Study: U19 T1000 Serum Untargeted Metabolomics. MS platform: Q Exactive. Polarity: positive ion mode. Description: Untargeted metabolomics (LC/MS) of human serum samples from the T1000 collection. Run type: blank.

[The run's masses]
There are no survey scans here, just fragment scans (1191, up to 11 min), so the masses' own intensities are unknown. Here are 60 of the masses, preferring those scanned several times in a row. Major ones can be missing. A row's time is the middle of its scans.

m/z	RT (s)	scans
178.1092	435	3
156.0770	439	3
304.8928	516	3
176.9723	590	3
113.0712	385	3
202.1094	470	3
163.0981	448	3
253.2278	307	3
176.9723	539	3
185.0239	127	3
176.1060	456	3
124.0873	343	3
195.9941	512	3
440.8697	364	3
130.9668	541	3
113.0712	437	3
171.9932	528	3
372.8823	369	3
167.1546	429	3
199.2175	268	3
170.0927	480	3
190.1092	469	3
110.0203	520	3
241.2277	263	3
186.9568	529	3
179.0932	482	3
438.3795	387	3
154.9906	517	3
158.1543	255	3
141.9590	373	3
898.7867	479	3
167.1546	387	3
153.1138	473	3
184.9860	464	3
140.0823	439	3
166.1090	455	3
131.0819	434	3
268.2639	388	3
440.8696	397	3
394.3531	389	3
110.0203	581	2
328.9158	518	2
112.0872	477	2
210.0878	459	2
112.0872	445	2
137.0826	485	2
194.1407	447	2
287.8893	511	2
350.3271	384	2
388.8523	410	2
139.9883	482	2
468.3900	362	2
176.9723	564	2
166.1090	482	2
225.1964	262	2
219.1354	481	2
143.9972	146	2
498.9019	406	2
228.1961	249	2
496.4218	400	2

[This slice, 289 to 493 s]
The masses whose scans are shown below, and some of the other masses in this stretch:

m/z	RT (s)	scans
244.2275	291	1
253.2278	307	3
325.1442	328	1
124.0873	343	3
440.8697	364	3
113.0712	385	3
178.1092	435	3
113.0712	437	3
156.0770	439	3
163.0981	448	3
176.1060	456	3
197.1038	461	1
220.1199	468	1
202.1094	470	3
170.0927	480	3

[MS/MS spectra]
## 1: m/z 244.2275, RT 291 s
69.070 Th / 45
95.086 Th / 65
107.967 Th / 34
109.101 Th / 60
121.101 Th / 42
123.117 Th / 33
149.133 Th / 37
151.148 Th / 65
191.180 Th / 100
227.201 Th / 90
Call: The ion is C14H30NO2+. Confidence 1.00.
Annotated peaks:
69.070: C5H9+
95.086: C7H11+
109.101: C8H13+
121.101: C9H13+
123.117: C9H15+
149.133: C11H17+
151.148: C11H19+
191.180: C14H23+
227.201: C14H27O2+

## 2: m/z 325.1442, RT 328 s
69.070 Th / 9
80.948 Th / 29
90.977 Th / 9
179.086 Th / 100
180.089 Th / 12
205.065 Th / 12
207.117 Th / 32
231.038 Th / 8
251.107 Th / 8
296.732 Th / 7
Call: Likely formula C20H20O4 ([M+H]+, ion C20H21O4+). Confidence 0.94.
Chance of each structure for C20H20O4 [M+H]+:
CCOC(=O)C1(C(=O)OCC)Cc2ccccc2-c2ccccc21 (in silico), p=13%
ethyl 9-(2-ethoxy-2-oxoethyl)fluorene-9-carboxylate, CCOC(=O)CC1(C(=O)OCC)c2ccccc2-c2ccccc21, p=4%
not listed, p=83%
Annotated peaks:
69.070: C5H9+
179.086: C14H11+
205.065: C15H9O+
207.117: C16H15+
251.107: C17H15O2+

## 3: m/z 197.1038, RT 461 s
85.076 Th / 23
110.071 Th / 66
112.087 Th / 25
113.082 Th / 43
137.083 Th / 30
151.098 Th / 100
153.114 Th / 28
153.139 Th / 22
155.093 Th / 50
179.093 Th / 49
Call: Likely formula C8H12N4O2 ([M+H]+, ion C8H13N4O2+). Confidence 0.81.
Chance of each structure for C8H12N4O2 [M+H]+:
2-acetamido-3-(1H-imidazol-5-yl)propanamide, CC(=O)NC(Cc1cnc[nH]1)C(N)=O, p=9%
N-acetyl-2-amino-3-(1H-imidazol-5-yl)propanamide, CC(=O)NC(=O)C(N)Cc1cnc[nH]1, p=6%
CC(=N)NC(Cc1cnc[nH]1)C(=O)O (in silico), p=3%
not listed, p=82%
Annotated peaks:
85.076: C4H9N2+
110.071: C5H8N3+
112.087: C5H10N3+
113.082: C4H9N4+
137.083: C6H9N4+
151.098: C7H11N4+
153.114: C7H13N4+
155.093: C6H11N4O+
179.093: C8H11N4O+

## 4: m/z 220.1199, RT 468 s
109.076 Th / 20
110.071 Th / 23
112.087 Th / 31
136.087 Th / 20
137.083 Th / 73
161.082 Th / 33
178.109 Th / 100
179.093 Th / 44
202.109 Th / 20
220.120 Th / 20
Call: Best ion formula, uncertain: C10H14N5O+. Confidence 0.69.
Annotated peaks:
109.076: C6H9N2+
110.071: C5H8N3+
112.087: C5H10N3+
136.087: C7H10N3+
137.083: C6H9N4+
161.082: C8H9N4+
178.109: C8H12N5+
179.093: C8H11N4O+
202.109: C10H12N5+
220.120: C10H14N5O+ precursor

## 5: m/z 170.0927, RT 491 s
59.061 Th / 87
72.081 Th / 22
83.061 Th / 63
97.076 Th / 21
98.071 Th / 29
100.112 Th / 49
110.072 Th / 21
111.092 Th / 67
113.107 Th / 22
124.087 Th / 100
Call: Likely formula C7H11N3O2 ([M+H]+, ion C7H12N3O2+). Confidence 0.79.
Chance of each structure:
1-Methyl-L-histidine, Cn1cnc(CC(N)C(=O)O)c1 as [M+H]+, p=6%
3-methylhistidine, C[n+]1c[nH]cc1CC(N)C(=O)O as [M+H]+, p=6%
2-(1H-imidazol-5-ylmethylamino)propanoic acid, CC(NCc1cnc[nH]1)C(=O)O as [M+H]+, p=4%
not listed, p=84%
Annotated peaks:
59.061: C2H7N2+
72.081: C4H10N+
83.061: C4H7N2+
97.076: C5H9N2+
98.071: C4H8N3+
110.072: C5H8N3+
111.092: C6H11N2+
124.087: C6H10N3+

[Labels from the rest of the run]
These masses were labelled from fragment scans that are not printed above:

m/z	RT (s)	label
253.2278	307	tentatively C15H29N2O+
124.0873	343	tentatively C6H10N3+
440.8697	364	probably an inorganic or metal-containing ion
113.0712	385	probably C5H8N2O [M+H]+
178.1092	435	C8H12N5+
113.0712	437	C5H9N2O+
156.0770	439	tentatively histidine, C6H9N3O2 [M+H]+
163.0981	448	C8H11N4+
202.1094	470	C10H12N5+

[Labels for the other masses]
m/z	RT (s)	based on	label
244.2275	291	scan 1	C14H30NO2+
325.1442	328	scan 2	probably C20H20O4 [M+H]+
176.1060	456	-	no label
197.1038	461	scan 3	probably C8H12N4O2 [M+H]+
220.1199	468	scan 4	tentatively C10H14N5O+
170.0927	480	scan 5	probably C7H11N3O2 [M+H]+